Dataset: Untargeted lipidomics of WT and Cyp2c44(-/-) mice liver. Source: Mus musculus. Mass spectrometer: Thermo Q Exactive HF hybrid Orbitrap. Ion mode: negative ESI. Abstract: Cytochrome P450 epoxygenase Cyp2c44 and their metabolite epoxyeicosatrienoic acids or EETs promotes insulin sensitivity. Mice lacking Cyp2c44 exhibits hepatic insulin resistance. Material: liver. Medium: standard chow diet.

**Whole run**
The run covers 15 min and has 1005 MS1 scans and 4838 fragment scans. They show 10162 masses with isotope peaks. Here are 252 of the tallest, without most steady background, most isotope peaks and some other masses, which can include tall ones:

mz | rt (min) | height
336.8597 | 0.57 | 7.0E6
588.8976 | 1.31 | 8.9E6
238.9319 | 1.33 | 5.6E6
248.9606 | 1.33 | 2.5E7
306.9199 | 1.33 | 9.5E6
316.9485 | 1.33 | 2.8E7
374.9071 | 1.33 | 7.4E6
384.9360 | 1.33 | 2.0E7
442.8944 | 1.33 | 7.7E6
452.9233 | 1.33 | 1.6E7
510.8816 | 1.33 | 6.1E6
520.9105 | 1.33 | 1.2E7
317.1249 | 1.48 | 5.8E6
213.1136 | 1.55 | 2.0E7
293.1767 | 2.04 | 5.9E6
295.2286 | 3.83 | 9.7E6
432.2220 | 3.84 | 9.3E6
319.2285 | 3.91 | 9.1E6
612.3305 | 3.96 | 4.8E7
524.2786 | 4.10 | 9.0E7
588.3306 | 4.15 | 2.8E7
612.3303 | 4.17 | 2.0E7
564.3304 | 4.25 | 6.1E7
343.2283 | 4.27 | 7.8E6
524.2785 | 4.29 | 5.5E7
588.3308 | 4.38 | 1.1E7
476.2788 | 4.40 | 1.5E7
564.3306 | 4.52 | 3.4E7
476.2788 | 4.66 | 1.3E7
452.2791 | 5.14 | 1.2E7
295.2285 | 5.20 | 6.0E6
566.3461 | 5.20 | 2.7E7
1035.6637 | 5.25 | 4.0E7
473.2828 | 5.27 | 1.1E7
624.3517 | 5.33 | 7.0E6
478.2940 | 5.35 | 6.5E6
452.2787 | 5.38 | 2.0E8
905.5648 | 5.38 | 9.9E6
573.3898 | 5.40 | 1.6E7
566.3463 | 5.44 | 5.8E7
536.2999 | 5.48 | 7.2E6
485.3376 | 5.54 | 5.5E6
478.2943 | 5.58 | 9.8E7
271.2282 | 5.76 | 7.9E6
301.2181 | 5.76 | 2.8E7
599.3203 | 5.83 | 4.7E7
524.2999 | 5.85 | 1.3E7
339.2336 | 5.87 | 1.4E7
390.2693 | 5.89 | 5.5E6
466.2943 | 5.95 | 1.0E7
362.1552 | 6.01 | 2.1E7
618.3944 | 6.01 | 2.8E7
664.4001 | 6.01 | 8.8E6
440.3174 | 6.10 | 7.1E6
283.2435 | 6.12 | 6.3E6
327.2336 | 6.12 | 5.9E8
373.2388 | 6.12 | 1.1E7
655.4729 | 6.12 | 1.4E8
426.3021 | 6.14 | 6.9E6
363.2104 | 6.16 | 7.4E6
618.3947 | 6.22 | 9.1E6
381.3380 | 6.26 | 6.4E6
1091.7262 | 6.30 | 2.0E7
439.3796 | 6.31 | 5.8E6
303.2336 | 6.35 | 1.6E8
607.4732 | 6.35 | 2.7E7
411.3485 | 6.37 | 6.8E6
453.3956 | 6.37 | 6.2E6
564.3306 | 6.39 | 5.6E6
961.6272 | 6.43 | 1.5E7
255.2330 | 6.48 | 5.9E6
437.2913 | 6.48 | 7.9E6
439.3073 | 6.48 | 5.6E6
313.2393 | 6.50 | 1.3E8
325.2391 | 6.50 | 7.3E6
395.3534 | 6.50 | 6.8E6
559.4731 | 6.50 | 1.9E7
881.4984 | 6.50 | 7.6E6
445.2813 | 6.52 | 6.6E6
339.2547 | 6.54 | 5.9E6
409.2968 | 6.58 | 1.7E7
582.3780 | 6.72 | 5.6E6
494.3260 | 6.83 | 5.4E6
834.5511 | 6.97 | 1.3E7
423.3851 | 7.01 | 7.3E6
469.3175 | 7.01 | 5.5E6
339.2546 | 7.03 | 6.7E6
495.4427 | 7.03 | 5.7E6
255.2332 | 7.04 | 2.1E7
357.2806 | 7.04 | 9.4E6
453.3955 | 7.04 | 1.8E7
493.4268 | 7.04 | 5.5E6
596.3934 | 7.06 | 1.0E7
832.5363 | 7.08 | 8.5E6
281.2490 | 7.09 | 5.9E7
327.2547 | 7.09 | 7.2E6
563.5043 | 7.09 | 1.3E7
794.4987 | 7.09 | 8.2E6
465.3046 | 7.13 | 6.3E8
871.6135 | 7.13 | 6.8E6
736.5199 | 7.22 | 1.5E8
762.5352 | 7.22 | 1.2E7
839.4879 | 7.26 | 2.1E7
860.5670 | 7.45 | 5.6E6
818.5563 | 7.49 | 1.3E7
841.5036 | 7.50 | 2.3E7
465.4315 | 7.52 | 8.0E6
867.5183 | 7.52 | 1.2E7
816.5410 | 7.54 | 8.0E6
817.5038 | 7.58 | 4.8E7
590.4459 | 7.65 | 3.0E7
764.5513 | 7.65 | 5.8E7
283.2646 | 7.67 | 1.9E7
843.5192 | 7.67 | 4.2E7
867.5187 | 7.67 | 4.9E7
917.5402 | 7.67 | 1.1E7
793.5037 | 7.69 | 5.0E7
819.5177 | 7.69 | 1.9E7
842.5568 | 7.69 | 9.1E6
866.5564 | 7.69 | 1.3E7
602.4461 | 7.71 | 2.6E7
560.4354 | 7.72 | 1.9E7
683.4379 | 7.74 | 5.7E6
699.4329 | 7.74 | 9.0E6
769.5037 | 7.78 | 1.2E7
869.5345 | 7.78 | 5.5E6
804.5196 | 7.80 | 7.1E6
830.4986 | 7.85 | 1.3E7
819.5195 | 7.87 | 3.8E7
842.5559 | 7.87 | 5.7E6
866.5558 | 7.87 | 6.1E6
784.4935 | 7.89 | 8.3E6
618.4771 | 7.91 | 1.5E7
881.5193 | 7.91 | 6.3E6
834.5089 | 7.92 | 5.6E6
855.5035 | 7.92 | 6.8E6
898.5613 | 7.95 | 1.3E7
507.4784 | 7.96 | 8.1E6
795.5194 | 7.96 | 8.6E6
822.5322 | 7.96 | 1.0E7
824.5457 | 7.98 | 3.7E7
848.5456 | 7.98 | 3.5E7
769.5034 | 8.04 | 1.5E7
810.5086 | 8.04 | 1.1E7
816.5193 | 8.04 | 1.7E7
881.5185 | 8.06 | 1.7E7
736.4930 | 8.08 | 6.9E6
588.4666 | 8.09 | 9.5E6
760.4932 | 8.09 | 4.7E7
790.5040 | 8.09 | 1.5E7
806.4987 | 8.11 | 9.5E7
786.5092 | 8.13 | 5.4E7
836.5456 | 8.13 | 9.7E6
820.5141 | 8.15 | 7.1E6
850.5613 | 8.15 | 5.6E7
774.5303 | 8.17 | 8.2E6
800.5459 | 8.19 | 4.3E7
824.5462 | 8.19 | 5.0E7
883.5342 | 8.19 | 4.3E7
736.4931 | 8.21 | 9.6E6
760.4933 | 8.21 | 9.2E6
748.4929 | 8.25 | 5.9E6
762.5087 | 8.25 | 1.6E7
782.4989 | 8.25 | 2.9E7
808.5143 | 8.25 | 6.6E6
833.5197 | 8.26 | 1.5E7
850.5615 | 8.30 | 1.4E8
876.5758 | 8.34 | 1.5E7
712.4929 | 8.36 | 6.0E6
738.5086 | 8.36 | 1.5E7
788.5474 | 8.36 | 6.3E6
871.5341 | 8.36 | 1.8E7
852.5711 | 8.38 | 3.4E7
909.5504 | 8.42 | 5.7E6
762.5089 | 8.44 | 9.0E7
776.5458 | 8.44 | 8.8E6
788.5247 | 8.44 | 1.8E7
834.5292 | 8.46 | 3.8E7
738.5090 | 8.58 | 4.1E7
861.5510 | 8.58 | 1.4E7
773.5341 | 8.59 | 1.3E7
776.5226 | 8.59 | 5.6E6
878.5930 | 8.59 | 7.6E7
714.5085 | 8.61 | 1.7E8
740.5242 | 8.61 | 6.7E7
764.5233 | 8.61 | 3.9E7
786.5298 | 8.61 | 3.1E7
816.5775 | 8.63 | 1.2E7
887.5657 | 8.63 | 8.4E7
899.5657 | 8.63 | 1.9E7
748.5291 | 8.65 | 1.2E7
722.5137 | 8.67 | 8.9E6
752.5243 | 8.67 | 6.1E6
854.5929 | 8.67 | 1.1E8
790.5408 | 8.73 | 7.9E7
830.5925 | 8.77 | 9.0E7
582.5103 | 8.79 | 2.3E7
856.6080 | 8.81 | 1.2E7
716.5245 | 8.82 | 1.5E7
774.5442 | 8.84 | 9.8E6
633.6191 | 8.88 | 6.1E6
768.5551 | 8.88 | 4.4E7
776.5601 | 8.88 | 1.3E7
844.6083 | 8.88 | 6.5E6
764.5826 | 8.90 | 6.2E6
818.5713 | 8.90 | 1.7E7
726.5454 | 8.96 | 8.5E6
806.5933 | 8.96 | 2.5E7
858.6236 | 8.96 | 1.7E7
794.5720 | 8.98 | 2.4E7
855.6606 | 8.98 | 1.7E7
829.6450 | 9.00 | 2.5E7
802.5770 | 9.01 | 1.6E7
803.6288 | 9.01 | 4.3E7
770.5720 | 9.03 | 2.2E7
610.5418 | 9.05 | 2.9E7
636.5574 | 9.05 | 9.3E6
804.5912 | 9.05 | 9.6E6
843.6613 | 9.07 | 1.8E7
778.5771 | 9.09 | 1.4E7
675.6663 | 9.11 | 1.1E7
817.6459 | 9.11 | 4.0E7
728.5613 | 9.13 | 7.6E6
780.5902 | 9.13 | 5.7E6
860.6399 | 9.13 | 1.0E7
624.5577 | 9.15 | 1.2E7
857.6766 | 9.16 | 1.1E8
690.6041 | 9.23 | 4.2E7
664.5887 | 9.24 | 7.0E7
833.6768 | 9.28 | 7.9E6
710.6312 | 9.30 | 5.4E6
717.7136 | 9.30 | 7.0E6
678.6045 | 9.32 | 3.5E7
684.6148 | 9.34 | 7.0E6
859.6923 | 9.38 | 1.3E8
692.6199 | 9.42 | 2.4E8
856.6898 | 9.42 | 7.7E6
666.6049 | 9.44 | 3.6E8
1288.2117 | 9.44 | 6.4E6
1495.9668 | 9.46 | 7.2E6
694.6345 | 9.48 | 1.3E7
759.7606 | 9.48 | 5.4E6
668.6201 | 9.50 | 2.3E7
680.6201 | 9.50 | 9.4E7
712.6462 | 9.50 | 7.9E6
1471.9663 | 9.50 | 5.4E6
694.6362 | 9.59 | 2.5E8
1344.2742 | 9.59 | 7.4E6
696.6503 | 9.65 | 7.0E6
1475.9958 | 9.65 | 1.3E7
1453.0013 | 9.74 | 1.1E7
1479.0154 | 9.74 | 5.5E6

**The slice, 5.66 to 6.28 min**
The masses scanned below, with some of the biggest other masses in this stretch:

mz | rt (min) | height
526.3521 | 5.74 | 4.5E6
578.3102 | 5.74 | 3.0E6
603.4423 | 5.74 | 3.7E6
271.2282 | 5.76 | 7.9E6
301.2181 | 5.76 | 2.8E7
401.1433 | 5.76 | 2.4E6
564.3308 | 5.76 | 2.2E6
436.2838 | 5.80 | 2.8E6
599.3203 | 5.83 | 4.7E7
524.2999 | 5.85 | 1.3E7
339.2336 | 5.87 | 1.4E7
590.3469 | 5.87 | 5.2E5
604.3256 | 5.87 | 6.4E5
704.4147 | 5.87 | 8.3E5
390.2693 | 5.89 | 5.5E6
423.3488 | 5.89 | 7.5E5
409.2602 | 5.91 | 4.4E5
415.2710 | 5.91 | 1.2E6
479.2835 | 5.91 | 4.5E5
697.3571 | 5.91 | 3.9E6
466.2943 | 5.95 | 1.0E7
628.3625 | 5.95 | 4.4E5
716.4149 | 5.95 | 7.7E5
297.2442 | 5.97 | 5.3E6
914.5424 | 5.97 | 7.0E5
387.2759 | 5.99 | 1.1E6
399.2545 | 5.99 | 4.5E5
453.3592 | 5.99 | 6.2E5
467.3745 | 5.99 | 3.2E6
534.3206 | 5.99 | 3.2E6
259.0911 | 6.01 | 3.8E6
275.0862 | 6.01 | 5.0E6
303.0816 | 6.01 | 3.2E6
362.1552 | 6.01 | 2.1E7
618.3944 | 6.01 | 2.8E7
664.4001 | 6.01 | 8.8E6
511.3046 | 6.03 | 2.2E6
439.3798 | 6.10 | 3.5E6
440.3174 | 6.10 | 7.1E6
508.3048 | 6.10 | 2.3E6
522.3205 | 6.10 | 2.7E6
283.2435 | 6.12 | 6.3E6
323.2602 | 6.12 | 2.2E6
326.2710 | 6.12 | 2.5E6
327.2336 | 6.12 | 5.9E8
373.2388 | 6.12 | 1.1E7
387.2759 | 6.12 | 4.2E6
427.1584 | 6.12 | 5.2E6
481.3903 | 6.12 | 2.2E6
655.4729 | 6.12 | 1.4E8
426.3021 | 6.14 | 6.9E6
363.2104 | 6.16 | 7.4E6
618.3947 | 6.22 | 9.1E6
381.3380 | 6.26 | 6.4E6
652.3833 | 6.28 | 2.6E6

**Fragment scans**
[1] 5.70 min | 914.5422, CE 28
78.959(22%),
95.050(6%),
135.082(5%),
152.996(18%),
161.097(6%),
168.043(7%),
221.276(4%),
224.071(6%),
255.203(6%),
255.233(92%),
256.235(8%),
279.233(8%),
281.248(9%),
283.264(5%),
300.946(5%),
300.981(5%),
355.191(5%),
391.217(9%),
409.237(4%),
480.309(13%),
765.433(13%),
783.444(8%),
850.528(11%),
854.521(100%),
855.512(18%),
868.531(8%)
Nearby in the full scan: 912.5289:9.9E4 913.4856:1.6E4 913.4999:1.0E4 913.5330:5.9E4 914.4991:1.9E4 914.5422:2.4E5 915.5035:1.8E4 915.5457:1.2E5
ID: Tentatively the lipid PC 38:6;O4 (C46H80NO12P, [M+HCOO]-). (p = 0.54).
Assigned peaks:
  m/z 78.959 O3P-
  m/z 95.050 C6H7O-
  m/z 135.082 C9H11O-
  m/z 152.996 C3H6O5P-
  m/z 161.097 C11H13O-
  m/z 168.043 C4H11NO4P-
  m/z 255.233 C16H31O2-
  m/z 279.233 C18H31O2-
  m/z 281.248 C18H33O2-
  m/z 283.264 C18H35O2-
  m/z 355.191 C15H32O7P-
  m/z 409.237 C19H38O7P-
  m/z 480.309 C23H47NO7P-
  m/z 850.528 C46H77NO11P- (loss of CH2O2 + H2O)
  m/z 854.521 C45H77NO12P- (loss of C2H4O2)

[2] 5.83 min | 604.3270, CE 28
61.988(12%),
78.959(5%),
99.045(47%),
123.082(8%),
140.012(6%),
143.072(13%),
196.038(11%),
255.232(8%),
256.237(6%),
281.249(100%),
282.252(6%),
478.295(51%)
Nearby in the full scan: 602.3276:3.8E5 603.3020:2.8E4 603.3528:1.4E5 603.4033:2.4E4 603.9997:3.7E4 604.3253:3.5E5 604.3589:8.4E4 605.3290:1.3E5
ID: Fragments with one fitting formula: 143.072 C7H11O3-, 123.082 C8H11O-, 99.045 C5H7O2-.

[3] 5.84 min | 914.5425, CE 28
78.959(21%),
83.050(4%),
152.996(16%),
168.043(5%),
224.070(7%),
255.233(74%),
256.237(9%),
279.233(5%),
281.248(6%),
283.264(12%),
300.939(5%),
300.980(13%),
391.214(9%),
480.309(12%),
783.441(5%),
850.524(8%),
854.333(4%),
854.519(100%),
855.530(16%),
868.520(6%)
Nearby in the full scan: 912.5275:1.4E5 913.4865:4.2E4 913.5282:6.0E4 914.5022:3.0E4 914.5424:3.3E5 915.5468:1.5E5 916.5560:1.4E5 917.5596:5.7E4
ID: Tentatively the lipid PC 38:6;O4 (C46H80NO12P, [M+HCOO]-). (p = 0.54).
Assigned peaks:
  m/z 78.959 O3P-
  m/z 83.050 C5H7O-
  m/z 152.996 C3H6O5P-
  m/z 168.043 C4H11NO4P-
  m/z 224.070 C7H15NO5P-
  m/z 255.233 C16H31O2-
  m/z 279.233 C18H31O2-
  m/z 281.248 C18H33O2-
  m/z 283.264 C18H35O2-
  m/z 391.214 C22H31O6-
  m/z 480.309 C23H47NO7P-
  m/z 850.524 C46H77NO11P- (loss of CH2O2 + H2O)
  m/z 854.519 C45H77NO12P- (loss of C2H4O2)
  m/z 855.530 C45H78NO12P-•

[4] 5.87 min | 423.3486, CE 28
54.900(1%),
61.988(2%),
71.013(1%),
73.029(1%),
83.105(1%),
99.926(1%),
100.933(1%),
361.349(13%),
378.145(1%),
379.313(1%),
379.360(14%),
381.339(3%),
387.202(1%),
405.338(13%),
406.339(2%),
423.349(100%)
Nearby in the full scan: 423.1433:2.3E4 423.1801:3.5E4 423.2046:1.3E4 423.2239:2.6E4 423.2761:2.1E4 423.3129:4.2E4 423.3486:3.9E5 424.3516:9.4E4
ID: The ion is C26H47O4-. (p = 1.00).
Assigned peaks:
  m/z 73.029 C3H5O2-
  m/z 361.349 C25H45O- (loss of CH2O3)
  m/z 379.360 C25H47O2- (loss of CO2)
  m/z 381.339 C24H45O3- (loss of C2H2O)
  m/z 405.338 C26H45O3- (loss of H2O)
  m/z 423.349 C26H47O4- (precursor)

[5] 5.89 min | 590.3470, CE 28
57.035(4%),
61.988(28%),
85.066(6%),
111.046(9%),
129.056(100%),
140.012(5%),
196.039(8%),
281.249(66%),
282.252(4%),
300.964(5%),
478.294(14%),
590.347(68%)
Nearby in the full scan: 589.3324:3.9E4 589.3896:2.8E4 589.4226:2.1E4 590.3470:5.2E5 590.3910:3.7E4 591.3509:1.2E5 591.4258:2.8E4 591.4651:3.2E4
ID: Ion formula probably C29H53NO9P-. (p = 0.51).
Assigned peaks:
  m/z 57.035 C3H5O-
  m/z 85.066 C5H9O-
  m/z 111.046 C6H7O2-
  m/z 129.056 C6H9O3-
  m/z 140.012 C2H7NO4P-
  m/z 196.039 C5H11NO5P-
  m/z 281.249 C18H33O2-
  m/z 478.294 C23H45NO7P- (loss of C6H8O2)
  m/z 590.347 C29H53NO9P- (precursor)

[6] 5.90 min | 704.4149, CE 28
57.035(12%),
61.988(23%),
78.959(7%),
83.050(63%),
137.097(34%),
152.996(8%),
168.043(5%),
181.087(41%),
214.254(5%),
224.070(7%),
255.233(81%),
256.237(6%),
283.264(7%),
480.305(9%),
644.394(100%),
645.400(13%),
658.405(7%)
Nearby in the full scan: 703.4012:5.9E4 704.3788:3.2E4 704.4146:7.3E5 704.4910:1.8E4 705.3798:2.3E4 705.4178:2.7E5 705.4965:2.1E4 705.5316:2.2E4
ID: Ion formula probably C35H63NO11P-. (p = 0.89). Likely class: Glycerophospholipids. This scan alone may not settle the call.
Assigned peaks:
  m/z 57.035 C3H5O-
  m/z 78.959 O3P-
  m/z 83.050 C5H7O-
  m/z 137.097 C9H13O-
  m/z 152.996 C3H6O5P-
  m/z 168.043 C4H11NO4P-
  m/z 181.087 C10H13O3-
  m/z 214.254 C14H32N-
  m/z 224.070 C7H15NO5P-
  m/z 255.233 C16H31O2-
  m/z 283.264 C18H35O2-
  m/z 644.394 C33H59NO9P- (loss of C2H4O2)

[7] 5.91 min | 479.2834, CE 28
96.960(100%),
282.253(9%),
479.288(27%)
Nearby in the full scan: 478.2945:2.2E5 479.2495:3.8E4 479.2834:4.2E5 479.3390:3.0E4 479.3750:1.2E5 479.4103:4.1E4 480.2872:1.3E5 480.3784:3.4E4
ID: Candidate ion formulas, none certain: C27H43O5S- 0.22.

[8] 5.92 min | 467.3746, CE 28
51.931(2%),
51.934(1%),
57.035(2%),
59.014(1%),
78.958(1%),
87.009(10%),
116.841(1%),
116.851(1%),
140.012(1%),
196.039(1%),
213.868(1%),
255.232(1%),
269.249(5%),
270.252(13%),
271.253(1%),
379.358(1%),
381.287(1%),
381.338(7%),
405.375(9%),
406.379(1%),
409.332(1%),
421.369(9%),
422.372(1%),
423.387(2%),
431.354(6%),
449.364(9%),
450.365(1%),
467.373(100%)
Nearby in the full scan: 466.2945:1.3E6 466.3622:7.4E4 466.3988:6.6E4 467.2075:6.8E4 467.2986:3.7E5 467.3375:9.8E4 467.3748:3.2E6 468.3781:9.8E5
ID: The ion is C28H51O5-. (p = 0.99).
Assigned peaks:
  m/z 57.035 C3H5O-
  m/z 59.014 C2H3O2-
  m/z 87.009 C3H3O3-
  m/z 269.249 C17H33O2- (loss of C11H18O3)
  m/z 379.358 C25H47O2- (loss of C3H4O3)
  m/z 381.338 C24H45O3- (loss of C4H6O2)
  m/z 405.375 C27H49O2- (loss of CH2O3)
  m/z 409.332 C25H45O4- (loss of C3H6O)
  m/z 421.369 C27H49O3- (loss of CH2O2)
  m/z 431.354 C28H47O3- (loss of 2 H2O)
  m/z 449.364 C28H49O4- (loss of H2O)
  m/z 467.373 C28H51O5- (precursor)

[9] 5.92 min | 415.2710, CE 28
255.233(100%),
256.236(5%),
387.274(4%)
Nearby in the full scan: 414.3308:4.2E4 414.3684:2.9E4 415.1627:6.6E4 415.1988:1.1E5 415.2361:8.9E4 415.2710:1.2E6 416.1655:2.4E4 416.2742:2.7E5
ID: Ion formula probably C22H39O7-. (p = 0.58).
Assigned peaks:
  m/z 255.233 C16H31O2- (loss of C6H8O5)

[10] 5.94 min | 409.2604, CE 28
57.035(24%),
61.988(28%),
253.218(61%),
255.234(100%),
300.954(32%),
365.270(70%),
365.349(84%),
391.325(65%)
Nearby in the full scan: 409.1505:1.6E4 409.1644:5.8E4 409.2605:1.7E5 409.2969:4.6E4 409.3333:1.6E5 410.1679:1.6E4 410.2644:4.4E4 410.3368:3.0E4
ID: Neutral losses: CO2 to 365.270. Fragments with one fitting formula: 57.035 C3H5O-. The spectrum may be mixed.

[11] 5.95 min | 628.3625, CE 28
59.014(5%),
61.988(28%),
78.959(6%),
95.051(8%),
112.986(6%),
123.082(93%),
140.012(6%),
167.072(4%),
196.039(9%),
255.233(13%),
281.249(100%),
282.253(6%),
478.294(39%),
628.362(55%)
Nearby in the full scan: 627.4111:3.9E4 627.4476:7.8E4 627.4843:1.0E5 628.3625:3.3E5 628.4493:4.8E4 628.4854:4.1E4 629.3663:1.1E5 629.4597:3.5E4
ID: Candidate ion formulas, none certain: C32H55NO9P- 0.89. If C32H55NO9P-: fragments: 478.294 C23H45NO7P-, 281.249 C18H33O2-, 255.233 C16H31O2-, 196.039 C5H11NO5P-, 167.072 C9H11O3-, 140.012 C2H7NO4P-, 123.082 C8H11O-, 95.051 C6H7O-, 78.959 O3P-, 59.014 C2H3O2-.

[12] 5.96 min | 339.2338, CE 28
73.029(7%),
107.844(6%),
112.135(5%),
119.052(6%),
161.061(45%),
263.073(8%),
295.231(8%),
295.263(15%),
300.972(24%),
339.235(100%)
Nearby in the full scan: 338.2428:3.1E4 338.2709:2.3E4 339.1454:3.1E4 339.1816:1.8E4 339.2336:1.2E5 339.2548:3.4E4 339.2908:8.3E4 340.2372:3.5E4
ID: The ion is C23H31O2-. This scan alone may not settle the call. The spectrum may be mixed.

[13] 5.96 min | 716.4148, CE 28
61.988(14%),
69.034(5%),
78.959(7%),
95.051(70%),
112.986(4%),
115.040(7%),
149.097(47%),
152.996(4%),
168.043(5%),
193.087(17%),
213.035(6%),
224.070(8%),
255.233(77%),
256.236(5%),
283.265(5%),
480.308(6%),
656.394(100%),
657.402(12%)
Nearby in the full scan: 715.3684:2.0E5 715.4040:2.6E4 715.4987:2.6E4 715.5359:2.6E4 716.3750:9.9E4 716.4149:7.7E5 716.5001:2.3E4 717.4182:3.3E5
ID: Ion formula probably C34H64NNaO11P-. This ion alone may not settle the call. (p = 0.75).
Assigned peaks:
  m/z 78.959 O3P-
  m/z 95.051 C6H7O-
  m/z 112.986 C2H2NaO4-
  m/z 115.040 C5H7O3-
  m/z 149.097 C10H13O-
  m/z 193.087 C11H13O3-
  m/z 255.233 C16H31O2-
  m/z 283.265 C18H35O2-
  m/z 480.308 C21H48NNaO7P-

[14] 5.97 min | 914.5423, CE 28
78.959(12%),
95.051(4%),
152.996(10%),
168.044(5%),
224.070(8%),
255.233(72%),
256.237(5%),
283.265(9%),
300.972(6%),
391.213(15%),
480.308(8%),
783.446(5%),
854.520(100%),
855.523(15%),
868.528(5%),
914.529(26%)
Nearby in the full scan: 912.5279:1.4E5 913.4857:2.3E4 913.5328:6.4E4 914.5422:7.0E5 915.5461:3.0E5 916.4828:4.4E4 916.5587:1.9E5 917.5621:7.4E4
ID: Tentatively the lipid PC 38:6;O4 (C46H80NO12P, [M+HCOO]-). (p = 0.54).
Assigned peaks:
  m/z 78.959 O3P-
  m/z 95.051 C6H7O-
  m/z 152.996 C3H6O5P-
  m/z 168.044 C4H11NO4P-
  m/z 224.070 C7H15NO5P-
  m/z 255.233 C16H31O2-
  m/z 283.265 C18H35O2-
  m/z 391.213 C22H31O6-
  m/z 783.446 C41H68O12P- (loss of C6H13NO2)
  m/z 854.520 C45H77NO12P- (loss of C2H4O2)

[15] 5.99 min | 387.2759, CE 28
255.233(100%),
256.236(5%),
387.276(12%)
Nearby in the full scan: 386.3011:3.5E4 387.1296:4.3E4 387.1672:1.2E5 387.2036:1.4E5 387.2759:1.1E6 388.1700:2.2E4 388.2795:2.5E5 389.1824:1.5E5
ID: Ion C21H39O6-, likely [M-H]- of C21H40O6; structure open. (p = 0.89).
Assigned peaks:
  m/z 255.233 C16H31O2- (loss of C5H8O4)
  m/z 387.276 C21H39O6- (precursor)

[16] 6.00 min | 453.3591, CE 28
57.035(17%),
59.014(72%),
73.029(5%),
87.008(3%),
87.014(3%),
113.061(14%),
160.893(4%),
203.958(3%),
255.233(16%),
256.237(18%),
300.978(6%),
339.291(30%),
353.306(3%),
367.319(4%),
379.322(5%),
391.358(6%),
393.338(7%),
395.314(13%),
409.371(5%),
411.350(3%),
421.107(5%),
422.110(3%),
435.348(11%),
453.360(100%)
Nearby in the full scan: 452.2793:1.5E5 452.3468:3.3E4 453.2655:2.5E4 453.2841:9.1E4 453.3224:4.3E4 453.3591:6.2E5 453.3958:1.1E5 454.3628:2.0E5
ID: The ion is C27H49O5-. (p = 0.98).
Assigned peaks:
  m/z 57.035 C3H5O-
  m/z 59.014 C2H3O2-
  m/z 73.029 C3H5O2-
  m/z 87.008 C3H3O3-
  m/z 113.061 C6H9O2-
  m/z 255.233 C16H31O2- (loss of C11H18O3)
  m/z 339.291 C21H39O3- (loss of C6H10O2)
  m/z 353.306 C22H41O3- (loss of C5H8O2)
  m/z 379.322 C24H43O3- (loss of C3H6O2)
  m/z 391.358 C26H47O2- (loss of CH2O3)
  m/z 393.338 C25H45O3- (loss of C2H4O2)
  m/z 409.371 C26H49O3- (loss of CO2)
  m/z 411.350 C25H47O4- (loss of C2H2O)
  m/z 435.348 C27H47O4- (loss of H2O)
  m/z 453.360 C27H49O5- (precursor)

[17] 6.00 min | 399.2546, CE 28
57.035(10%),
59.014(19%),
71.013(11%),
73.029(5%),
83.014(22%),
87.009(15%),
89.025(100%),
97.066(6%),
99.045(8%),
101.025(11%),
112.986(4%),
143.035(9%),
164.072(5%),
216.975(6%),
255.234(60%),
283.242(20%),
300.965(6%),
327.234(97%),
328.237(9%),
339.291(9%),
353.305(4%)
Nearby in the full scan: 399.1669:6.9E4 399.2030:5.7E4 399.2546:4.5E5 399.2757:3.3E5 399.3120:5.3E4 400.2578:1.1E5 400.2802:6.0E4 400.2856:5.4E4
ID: Tentatively the lipid FA 22:6 ester of lactic acid (C25H36O4, [M-H]-). (p = 0.76) The spectrum may be mixed.
Assigned peaks:
  m/z 57.035 C3H5O-
  m/z 59.014 C2H3O2-
  m/z 71.013 C3H3O2-
  m/z 73.029 C3H5O2-
  m/z 83.014 C4H3O2-
  m/z 87.009 C3H3O3-
  m/z 89.025 C3H5O3-
  m/z 97.066 C6H9O-
  m/z 99.045 C5H7O2-
  m/z 101.025 C4H5O3-
  m/z 143.035 C6H7O4-
  m/z 327.234 C22H31O2- (loss of C3H4O2)

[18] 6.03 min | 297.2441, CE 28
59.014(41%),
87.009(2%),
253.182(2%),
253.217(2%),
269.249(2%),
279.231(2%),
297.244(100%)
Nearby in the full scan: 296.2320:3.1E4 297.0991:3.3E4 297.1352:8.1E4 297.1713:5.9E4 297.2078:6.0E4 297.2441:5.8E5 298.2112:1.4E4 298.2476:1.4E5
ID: The ion is C18H33O3-. (p = 0.97).
Assigned peaks:
  m/z 59.014 C2H3O2-
  m/z 87.009 C3H3O3-
  m/z 253.182 C15H25O3- (loss of C3H8)
  m/z 253.217 C16H29O2- (loss of C2H4O)
  m/z 269.249 C17H33O2- (loss of CO)
  m/z 297.244 C18H33O3- (precursor)

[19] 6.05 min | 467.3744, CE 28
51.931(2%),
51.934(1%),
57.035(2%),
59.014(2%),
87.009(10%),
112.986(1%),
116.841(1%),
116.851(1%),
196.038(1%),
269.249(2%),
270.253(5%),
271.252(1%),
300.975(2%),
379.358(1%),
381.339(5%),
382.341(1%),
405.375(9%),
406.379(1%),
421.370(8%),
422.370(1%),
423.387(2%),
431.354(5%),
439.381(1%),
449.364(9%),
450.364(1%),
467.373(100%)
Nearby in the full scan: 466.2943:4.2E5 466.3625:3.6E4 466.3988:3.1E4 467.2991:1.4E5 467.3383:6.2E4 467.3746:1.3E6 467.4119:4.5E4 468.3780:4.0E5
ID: The ion is C28H51O5-. (p = 0.99).
Assigned peaks:
  m/z 57.035 C3H5O-
  m/z 59.014 C2H3O2-
  m/z 87.009 C3H3O3-
  m/z 269.249 C17H33O2- (loss of C11H18O3)
  m/z 379.358 C25H47O2- (loss of C3H4O3)
  m/z 381.339 C24H45O3- (loss of C4H6O2)
  m/z 405.375 C27H49O2- (loss of CH2O3)
  m/z 421.370 C27H49O3- (loss of CH2O2)
  m/z 431.354 C28H47O3- (loss of 2 H2O)
  m/z 439.381 C27H51O4- (loss of CO)
  m/z 449.364 C28H49O4- (loss of H2O)
  m/z 467.373 C28H51O5- (precursor)

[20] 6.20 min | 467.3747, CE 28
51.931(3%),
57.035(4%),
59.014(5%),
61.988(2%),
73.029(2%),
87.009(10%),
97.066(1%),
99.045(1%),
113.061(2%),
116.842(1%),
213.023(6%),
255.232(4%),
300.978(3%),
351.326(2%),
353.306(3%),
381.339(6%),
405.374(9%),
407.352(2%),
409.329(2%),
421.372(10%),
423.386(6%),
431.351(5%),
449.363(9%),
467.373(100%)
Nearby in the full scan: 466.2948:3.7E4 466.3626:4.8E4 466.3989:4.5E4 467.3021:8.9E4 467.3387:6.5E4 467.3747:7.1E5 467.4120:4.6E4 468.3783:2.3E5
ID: The ion is C28H51O5-. (p = 0.99).
Assigned peaks:
  m/z 57.035 C3H5O-
  m/z 59.014 C2H3O2-
  m/z 73.029 C3H5O2-
  m/z 87.009 C3H3O3-
  m/z 97.066 C6H9O-
  m/z 99.045 C5H7O2-
  m/z 113.061 C6H9O2-
  m/z 255.232 C16H31O2-
  m/z 353.306 C22H41O3- (loss of C6H10O2)
  m/z 381.339 C24H45O3- (loss of C4H6O2)
  m/z 405.374 C27H49O2- (loss of CH2O3)
  m/z 423.386 C27H51O3- (loss of CO2)
  m/z 449.363 C28H49O4- (loss of H2O)
  m/z 467.373 C28H51O5- (precursor)

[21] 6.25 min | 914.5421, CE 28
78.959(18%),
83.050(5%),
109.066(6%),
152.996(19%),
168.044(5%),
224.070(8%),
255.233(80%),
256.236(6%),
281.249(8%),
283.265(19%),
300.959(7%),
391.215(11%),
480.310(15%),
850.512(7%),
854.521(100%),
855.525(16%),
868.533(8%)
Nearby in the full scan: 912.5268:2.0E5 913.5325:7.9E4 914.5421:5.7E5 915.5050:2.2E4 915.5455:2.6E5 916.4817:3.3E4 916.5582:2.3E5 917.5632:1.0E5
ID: Tentatively the lipid PC 38:6;O4 (C46H80NO12P, [M+HCOO]-). (p = 0.54).
Assigned peaks:
  m/z 78.959 O3P-
  m/z 83.050 C5H7O-
  m/z 109.066 C7H9O-
  m/z 152.996 C3H6O5P-
  m/z 168.044 C4H11NO4P-
  m/z 224.070 C7H15NO5P-
  m/z 255.233 C16H31O2-
  m/z 281.249 C18H33O2-
  m/z 283.265 C18H35O2-
  m/z 480.310 C23H47NO7P-
  m/z 850.512 C42H77NO14P- (loss of C5H4)
  m/z 854.521 C45H77NO12P- (loss of C2H4O2)
  m/z 868.533 C46H79NO12P- (loss of CH2O2)

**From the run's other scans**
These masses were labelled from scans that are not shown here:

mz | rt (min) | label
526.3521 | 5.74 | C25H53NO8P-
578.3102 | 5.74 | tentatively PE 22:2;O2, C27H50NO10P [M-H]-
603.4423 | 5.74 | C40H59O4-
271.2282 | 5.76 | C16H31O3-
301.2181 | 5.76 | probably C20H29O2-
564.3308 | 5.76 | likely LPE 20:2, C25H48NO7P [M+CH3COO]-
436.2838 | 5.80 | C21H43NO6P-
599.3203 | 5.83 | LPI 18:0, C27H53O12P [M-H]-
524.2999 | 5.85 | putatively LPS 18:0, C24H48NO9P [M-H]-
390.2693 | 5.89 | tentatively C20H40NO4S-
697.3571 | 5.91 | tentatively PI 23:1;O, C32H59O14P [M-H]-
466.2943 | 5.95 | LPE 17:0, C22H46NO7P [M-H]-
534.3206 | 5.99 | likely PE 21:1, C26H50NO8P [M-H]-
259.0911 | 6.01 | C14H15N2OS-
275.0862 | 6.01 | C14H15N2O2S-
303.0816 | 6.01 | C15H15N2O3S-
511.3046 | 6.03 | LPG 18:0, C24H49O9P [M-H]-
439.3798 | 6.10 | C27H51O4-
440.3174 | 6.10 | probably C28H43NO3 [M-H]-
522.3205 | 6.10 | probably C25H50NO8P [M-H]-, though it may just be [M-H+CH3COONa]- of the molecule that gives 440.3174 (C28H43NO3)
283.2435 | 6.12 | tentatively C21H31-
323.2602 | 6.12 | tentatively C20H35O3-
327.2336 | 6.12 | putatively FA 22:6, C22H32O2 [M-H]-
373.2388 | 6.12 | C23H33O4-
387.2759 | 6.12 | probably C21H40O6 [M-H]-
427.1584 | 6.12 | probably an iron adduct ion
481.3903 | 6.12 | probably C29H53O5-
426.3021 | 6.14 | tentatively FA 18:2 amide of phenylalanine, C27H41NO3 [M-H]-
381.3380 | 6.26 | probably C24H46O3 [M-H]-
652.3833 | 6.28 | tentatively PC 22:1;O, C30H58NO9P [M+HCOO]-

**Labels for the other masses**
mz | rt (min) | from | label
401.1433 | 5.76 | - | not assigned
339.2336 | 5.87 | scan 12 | probably C23H31O2- (the spectrum may be mixed)
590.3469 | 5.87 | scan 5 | tentatively C29H53NO9P-
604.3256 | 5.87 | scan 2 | not assigned
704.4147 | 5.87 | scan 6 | tentatively C35H63NO11P-
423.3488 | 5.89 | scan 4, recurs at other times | C26H47O4- (perhaps background, or a peak's tail)
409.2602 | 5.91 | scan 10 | not assigned
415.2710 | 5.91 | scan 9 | tentatively C22H39O7-
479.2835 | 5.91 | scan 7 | not assigned
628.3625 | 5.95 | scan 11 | not assigned
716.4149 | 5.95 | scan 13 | tentatively C34H64NNaO11P-
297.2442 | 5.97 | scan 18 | C18H33O3-
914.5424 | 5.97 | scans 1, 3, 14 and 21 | tentatively PC 38:6;O4, C46H80NO12P [M+HCOO]-
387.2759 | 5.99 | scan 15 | probably C21H40O6 [M-H]-
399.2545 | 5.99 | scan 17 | tentatively FA 22:6 ester of lactic acid, C25H36O4 [M-H]- (the spectrum may be mixed)
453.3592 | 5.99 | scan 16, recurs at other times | C27H49O5- (perhaps background, or a peak's tail)
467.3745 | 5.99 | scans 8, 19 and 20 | C28H51O5-
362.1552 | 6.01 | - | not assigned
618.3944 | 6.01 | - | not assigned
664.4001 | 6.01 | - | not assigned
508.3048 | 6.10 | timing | probably [M-H+HCOONa]- of the molecule that gives 440.3174 (C28H43NO3)
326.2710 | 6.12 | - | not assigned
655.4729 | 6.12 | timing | probably [2M-H]- of the molecule that gives 327.2336 (putatively FA 22:6)
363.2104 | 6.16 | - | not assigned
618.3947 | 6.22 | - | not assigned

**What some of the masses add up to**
- At 6.10 min, 2 masses probably come from one molecule, C28H43NO3: 440.3174 [M-H]- and 508.3048 [M-H+HCOONa]-.
- At 6.12 min, 2 masses probably come from one molecule, putatively FA 22:6 (C22H32O2): 327.2336 [M-H]- and 655.4729 [2M-H]-.